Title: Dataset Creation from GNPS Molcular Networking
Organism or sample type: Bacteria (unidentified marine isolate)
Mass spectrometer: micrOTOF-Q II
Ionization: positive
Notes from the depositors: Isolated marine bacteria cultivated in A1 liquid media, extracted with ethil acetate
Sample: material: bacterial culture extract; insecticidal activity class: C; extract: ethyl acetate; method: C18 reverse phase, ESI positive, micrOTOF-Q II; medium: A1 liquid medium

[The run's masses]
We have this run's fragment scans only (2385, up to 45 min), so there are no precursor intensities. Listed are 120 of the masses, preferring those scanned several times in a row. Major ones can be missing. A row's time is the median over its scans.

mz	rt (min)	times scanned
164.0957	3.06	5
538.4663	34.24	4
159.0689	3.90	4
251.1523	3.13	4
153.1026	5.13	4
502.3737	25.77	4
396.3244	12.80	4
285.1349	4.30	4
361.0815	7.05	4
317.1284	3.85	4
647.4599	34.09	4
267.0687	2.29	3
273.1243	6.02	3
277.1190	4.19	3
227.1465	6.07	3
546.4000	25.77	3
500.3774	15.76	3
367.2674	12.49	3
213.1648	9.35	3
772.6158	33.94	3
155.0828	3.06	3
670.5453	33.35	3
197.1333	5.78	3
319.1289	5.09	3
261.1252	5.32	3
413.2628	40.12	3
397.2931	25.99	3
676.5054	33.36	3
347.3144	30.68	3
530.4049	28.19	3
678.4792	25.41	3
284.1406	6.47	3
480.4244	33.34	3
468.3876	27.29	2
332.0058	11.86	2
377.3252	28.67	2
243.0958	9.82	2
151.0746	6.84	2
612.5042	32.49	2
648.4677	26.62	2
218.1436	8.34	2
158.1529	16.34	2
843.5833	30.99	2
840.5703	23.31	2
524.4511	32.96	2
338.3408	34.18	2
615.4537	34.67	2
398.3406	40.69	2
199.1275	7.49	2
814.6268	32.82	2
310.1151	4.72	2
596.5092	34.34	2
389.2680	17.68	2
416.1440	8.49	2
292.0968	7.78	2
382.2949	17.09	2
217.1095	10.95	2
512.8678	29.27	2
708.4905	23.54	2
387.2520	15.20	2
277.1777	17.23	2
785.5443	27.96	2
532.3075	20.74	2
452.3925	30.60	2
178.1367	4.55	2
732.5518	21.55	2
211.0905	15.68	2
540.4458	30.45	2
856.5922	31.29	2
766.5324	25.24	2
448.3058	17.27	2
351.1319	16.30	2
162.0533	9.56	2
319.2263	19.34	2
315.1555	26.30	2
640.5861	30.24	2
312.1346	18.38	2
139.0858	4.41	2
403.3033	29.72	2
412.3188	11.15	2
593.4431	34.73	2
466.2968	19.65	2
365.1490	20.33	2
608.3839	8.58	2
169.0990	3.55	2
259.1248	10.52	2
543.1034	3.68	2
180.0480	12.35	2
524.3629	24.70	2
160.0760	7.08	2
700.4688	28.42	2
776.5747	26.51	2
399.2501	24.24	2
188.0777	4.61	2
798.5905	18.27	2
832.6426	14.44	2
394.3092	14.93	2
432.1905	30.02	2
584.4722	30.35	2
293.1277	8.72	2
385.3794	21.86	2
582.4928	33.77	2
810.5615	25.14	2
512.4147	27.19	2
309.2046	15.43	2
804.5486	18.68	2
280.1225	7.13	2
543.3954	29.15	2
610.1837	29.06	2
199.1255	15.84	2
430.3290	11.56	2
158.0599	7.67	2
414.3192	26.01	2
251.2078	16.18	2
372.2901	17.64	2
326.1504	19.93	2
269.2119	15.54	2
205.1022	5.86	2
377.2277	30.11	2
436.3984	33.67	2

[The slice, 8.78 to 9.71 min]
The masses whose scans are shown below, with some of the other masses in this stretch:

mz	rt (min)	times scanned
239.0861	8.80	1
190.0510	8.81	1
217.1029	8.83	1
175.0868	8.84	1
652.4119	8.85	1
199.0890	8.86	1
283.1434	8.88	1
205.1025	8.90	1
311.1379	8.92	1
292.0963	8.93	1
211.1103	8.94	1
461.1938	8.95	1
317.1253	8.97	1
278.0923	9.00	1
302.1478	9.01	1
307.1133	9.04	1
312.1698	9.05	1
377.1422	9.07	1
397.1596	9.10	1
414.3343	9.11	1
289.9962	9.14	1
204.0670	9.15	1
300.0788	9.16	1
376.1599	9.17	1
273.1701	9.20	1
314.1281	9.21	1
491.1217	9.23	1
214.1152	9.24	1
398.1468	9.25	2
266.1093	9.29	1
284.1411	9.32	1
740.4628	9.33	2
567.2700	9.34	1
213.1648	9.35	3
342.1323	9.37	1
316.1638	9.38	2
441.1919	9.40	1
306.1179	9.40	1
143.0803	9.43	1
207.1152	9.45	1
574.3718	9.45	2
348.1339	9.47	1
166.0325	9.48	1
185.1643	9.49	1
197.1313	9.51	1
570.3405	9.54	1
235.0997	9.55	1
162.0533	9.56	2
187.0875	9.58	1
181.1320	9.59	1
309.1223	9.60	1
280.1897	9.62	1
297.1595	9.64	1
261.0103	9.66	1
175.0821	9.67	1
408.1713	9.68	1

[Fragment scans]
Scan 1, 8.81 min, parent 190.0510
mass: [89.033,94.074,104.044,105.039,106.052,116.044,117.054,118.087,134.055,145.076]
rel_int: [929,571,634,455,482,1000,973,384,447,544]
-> The ion is C10H8NO3+. This scan alone may not settle the call. Some main peaks are unassigned, so the spectrum may be mixed.

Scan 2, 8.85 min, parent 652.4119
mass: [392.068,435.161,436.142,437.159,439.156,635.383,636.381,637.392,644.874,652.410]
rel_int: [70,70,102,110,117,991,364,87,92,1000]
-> Ion formula probably C28H62NO15+. The call may need more than this one scan. (p = 0.68).
Peaks: 635.383 C28H59O15+ | 636.381 C27H58NO15+ | 652.410 C28H62NO15+ (precursor)

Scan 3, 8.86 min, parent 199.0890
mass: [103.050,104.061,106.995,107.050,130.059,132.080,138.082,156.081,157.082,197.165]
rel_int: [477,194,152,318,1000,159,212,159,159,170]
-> Mass differences fit HNCO to 156.081. Low-mass fragments fit 107.050 C7H7O+.

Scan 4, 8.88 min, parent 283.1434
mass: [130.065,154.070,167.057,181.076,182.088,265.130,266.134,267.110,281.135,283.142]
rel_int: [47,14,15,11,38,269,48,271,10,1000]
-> C17H19N2O2+; most likely C17H18N2O2 as [M+H]+. No structure assigned. (p = 0.88).
Candidates for C17H18N2O2 [M+H]+, with the chance of each: Cc1ccc2c(=O)[nH]c(-c3ccc(C(C)(C)O)cc3)cn12 0.13 | other 0.87
Peaks: 130.065 C9H8N+ | 181.076 C12H9N2+ | 265.130 C17H17N2O+ | 267.110 C16H15N2O2+ | 283.142 C17H19N2O2+ (precursor)

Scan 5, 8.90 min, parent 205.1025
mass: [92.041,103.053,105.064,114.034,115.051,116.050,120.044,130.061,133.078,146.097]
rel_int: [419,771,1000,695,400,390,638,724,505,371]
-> Possibly a dimer of the ion at 103.053.

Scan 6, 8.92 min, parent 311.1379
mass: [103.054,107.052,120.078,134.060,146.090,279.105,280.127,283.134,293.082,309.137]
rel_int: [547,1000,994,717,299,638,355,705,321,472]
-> Ion formula probably C18H19N2O3+. This scan alone may not settle the call. Some main peaks are unassigned, so the spectrum may be mixed.

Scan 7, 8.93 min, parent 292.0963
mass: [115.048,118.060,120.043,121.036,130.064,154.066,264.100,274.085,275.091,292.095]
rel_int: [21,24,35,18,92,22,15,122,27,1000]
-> C18H14NO3+; most likely C18H13NO3 as [M+H]+. No structure assigned. (p = 0.82).
Peaks: 120.043 C7H6NO+ | 130.064 C9H8N+ | 264.100 C17H14NO2+ | 274.085 C18H12NO2+ | 292.095 C18H14NO3+ (precursor)

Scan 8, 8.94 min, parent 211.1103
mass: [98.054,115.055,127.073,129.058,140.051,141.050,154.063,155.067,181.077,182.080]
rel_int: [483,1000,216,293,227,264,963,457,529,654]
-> Low-mass fragments fit 115.055 C9H7+.

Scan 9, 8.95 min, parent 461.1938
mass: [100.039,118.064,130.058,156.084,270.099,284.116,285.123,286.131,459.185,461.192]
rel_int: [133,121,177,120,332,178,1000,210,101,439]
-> Low-mass fragments fit 100.039 C4H6NO2+.

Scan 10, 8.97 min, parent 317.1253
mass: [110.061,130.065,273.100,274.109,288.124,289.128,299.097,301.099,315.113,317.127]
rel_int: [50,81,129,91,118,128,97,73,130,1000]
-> Mass differences fit CO to 289.128. Low-mass fragments fit 130.065 C9H8N+.

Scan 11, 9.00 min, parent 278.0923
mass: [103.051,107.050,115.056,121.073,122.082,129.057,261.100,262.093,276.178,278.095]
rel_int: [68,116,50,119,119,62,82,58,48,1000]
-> Low-mass fragments fit 107.050 C7H7O+.

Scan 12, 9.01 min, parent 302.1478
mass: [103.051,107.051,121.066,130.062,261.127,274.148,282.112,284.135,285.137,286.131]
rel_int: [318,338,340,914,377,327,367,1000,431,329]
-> Mass differences fit H2O to 284.135.

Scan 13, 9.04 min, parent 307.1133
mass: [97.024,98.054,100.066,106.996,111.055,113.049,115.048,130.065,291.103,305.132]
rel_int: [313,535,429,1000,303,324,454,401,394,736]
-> Low-mass fragments fit 111.055 C5H7N2O+.

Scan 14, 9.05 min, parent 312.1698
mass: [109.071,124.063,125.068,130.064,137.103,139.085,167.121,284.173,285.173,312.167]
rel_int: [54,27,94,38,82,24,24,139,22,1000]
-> Mass differences fit CO to 284.173. Low-mass fragments fit 130.064 C9H8N+.

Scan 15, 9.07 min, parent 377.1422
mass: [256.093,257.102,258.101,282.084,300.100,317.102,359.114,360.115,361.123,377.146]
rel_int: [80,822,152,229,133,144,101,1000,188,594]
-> [M+H]+ of C17H20N4O6, probably Riboflavin, Cc1cc2nc3c(=O)[nH]c(=O)nc-3n(CC(O)C(O)C(O)CO)c2cc1C. (p = 0.73). Likely class: Pteridines and derivatives.
Candidates for C17H20N4O6 [M+H]+, with the chance of each: Riboflavin, Cc1cc2nc3c(=O)[nH]c(=O)nc-3n(CC(O)C(O)C(O)CO)c2cc1C 0.73 | Cc1cc(CC(O)C(O)C(O)CO)c2nc3[nH]c(=O)[nH]c(=O)c3nc2c1C 0.05 | other 0.22
Peaks: 360.115 C17H18N3O6+ | 361.123 C17H19N3O6+• | 377.146 C17H21N4O6+ (precursor)

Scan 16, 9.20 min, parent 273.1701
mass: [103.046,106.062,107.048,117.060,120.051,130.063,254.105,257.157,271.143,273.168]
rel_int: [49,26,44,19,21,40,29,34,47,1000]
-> Unknown.

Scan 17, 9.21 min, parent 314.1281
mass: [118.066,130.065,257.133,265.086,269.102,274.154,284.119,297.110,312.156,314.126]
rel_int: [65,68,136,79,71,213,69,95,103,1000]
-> Low-mass fragments fit 130.065 C9H8N+, 118.066 C8H8N+.

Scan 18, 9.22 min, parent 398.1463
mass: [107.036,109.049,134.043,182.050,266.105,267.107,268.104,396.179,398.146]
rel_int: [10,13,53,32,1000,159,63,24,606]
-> C16H24N5O5S+; most likely C16H23N5O5S as [M+H]+. No structure assigned. (p = 0.84).
Candidates for C16H23N5O5S [M+H]+, with the chance of each: 2-Methylthioribosyl-trans-zeatin, CSc1nc(NCC=C(C)CO)c2ncn(C3OC(CO)C(O)C3O)c2n1 0.15 | CSc1nc(NC(O)C=C(C)C)c2ncn(C3OC(CO)C(O)C3O)c2n1 0.11 | other 0.74
Peaks: 134.043 C4H8NO4+ | 266.105 C11H16N5OS+ | 398.146 C16H24N5O5S+ (precursor)

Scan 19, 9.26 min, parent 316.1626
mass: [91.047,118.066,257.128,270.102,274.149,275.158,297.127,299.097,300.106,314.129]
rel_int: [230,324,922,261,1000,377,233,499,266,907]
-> Mass differences fit C2H2O to 274.149. Low-mass fragments fit 118.066 C8H8N+.

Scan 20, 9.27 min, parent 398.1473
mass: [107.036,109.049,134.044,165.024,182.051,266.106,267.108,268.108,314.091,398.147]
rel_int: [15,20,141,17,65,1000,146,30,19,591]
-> C16H24N5O5S+; most likely C16H23N5O5S as [M+H]+. No structure assigned. (p = 0.84). Likely class: Purine nucleosides.
Candidates for C16H23N5O5S [M+H]+, with the chance of each: 2-Methylthioribosyl-trans-zeatin, CSc1nc(NCC=C(C)CO)c2ncn(C3OC(CO)C(O)C3O)c2n1 0.15 | CSc1nc(NC(O)C=C(C)C)c2ncn(C3OC(CO)C(O)C3O)c2n1 0.11 | other 0.74
Peaks: 134.044 C4H8NO4+ | 266.106 C11H16N5OS+ | 398.147 C16H24N5O5S+ (precursor)

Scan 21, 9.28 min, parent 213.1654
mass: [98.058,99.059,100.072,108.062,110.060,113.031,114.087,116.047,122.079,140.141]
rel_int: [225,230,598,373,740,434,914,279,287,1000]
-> Unknown.

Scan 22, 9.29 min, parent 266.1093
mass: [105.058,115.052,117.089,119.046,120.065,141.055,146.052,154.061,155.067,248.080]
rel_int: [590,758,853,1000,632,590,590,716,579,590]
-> Low-mass fragments fit 120.065 C4H10NO3+.

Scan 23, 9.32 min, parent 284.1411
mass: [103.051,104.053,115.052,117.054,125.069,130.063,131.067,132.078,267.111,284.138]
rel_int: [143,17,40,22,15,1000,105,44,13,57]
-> [M+H]+ of cyclo(L-Trp-L-Pro) (C16H17N3O2); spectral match. O=C1NC(Cc2c[nH]c3ccccc23)C(=O)N2CCCC12.
Peaks: 103.051 C3H7N2O2+ | 284.138 C16H18N3O2+ (precursor)

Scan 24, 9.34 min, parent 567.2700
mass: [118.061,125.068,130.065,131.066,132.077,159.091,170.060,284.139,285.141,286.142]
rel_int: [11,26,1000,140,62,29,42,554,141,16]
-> The ion is C32H35N6O4+. (p = 1.00).
Peaks: 130.065 C9H8N+ | 132.077 C4H10N3O2+ | 170.060 C11H8NO+ | 284.139 C16H18N3O2+

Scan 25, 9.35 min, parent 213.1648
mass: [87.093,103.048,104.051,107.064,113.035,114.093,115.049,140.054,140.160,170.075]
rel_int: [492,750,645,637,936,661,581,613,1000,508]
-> No annotation.

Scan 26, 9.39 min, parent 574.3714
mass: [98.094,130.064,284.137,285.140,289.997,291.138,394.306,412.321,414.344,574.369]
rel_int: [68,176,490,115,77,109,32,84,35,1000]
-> Ion formula probably C33H52NO7+. This scan alone may not settle the call.

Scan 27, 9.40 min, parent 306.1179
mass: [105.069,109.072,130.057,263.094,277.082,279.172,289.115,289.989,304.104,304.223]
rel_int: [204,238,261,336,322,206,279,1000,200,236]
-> No annotation.

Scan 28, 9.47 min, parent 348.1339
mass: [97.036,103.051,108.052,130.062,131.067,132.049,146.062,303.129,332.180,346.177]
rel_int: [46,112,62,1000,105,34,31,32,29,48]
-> C20H18N3O3+; most likely C20H17N3O3 as [M+H]+. No structure assigned. (p = 0.90).
Peaks: 103.051 C3H7N2O2+

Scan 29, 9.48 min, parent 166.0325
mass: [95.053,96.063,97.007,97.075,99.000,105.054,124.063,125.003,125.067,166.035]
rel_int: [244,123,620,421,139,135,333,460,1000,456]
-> No annotation.

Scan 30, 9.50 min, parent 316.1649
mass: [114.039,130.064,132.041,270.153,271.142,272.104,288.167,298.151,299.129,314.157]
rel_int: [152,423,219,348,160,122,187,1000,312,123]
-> Mass differences fit CH3NO to 271.142. Low-mass fragments fit 130.064 C9H8N+.

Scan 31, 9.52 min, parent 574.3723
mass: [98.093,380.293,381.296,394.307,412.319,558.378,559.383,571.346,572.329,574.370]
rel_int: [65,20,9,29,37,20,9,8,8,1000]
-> C33H52NO7+; most likely C33H51NO7 as [M+H]+. No structure assigned.

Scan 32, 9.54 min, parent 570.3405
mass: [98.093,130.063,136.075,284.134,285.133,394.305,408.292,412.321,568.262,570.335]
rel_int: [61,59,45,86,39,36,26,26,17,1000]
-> Mass differences fit C6H8O6 to 394.305.

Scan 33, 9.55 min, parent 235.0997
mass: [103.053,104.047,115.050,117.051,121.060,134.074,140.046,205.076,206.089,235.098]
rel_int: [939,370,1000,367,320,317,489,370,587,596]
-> Low-mass fragments fit 103.053 C8H7+.

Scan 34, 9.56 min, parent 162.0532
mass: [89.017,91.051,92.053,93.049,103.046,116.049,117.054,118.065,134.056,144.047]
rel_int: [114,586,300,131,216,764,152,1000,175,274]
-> Low-mass fragments fit 118.065 C8H8N+, 116.049 C8H6N+.

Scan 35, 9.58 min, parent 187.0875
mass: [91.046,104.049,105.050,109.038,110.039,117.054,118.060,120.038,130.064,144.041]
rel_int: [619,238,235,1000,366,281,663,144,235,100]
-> Low-mass fragments fit 130.064 C9H8N+, 104.049 C7H6N+.

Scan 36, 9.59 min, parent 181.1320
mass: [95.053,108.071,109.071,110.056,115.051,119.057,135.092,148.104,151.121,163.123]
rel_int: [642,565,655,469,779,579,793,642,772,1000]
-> Mass differences fit CH2O to 151.121.

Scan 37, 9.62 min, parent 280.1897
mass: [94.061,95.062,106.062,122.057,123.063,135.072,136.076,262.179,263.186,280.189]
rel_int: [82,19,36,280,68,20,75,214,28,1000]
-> Mass differences fit H2O to 262.179. Low-mass fragments fit 136.076 C8H10NO+.

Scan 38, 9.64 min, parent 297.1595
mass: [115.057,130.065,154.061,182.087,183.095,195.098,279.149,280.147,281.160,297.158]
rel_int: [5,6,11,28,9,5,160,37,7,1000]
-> C18H21N2O2+; most likely C18H20N2O2 as [M+H]+. No structure assigned. (p = 0.71).
Candidates for C18H20N2O2 [M+H]+, with the chance of each: CC12CCC(c3c(C(=O)O)nn(-c4ccccc4)c31)C2(C)C 0.15 | CC1CC(=O)C2=C(C1)N1CCc3ccccc3C1CC2=NO 0.15 | 8,8-dipyridin-2-yloct-7-enoic acid, O=C(O)CCCCCC=C(c1ccccn1)c1ccccn1 0.04 | other 0.66
Peaks: 279.149 C18H19N2O+

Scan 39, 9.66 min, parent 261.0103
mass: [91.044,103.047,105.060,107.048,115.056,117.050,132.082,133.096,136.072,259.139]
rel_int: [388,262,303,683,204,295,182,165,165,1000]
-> Unassigned.

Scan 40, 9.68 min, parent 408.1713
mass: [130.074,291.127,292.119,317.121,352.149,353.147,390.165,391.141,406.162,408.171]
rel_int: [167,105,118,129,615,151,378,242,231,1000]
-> Mass differences fit NH3 to 391.141.

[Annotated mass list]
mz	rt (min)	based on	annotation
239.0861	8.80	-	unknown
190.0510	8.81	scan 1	probably C10H8NO3+ (the spectrum may be mixed)
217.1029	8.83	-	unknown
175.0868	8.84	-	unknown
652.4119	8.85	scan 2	tentatively C28H62NO15+
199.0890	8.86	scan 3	unknown
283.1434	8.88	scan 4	probably C17H18N2O2 [M+H]+
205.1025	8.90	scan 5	unknown
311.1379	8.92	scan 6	tentatively C18H19N2O3+ (the spectrum may be mixed)
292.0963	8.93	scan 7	probably C18H13NO3 [M+H]+
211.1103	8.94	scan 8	unknown
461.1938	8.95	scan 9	unknown
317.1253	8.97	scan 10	unknown
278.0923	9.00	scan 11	unknown
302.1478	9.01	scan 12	unknown
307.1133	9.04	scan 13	unknown
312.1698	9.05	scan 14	unknown
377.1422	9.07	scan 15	likely Riboflavin, C17H20N4O6 [M+H]+
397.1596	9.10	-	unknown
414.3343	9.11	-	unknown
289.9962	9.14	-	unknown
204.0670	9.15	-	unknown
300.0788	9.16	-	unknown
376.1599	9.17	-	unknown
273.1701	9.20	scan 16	unknown
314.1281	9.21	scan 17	unknown
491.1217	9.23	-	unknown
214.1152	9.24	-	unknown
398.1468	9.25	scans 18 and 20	probably C16H23N5O5S [M+H]+
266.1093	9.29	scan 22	unknown
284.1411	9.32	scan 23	putatively cyclo(L-Trp-L-Pro), C16H17N3O2 [M+H]+
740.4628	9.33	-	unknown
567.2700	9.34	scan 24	C32H35N6O4+
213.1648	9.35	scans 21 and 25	unknown
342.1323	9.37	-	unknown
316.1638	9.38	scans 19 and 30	unknown
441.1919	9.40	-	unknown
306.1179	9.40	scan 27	unknown
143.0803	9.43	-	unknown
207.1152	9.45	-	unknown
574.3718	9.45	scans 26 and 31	probably C33H51NO7 [M+H]+
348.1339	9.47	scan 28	probably C20H17N3O3 [M+H]+
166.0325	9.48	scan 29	unknown
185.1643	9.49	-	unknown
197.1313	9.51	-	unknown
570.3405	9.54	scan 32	unknown
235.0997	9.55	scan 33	unknown
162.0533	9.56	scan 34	unknown
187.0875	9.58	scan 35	unknown
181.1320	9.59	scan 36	unknown
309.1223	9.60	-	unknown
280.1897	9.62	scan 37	unknown
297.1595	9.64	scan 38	probably C18H20N2O2 [M+H]+
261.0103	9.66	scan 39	unknown
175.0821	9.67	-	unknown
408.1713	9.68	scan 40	unknown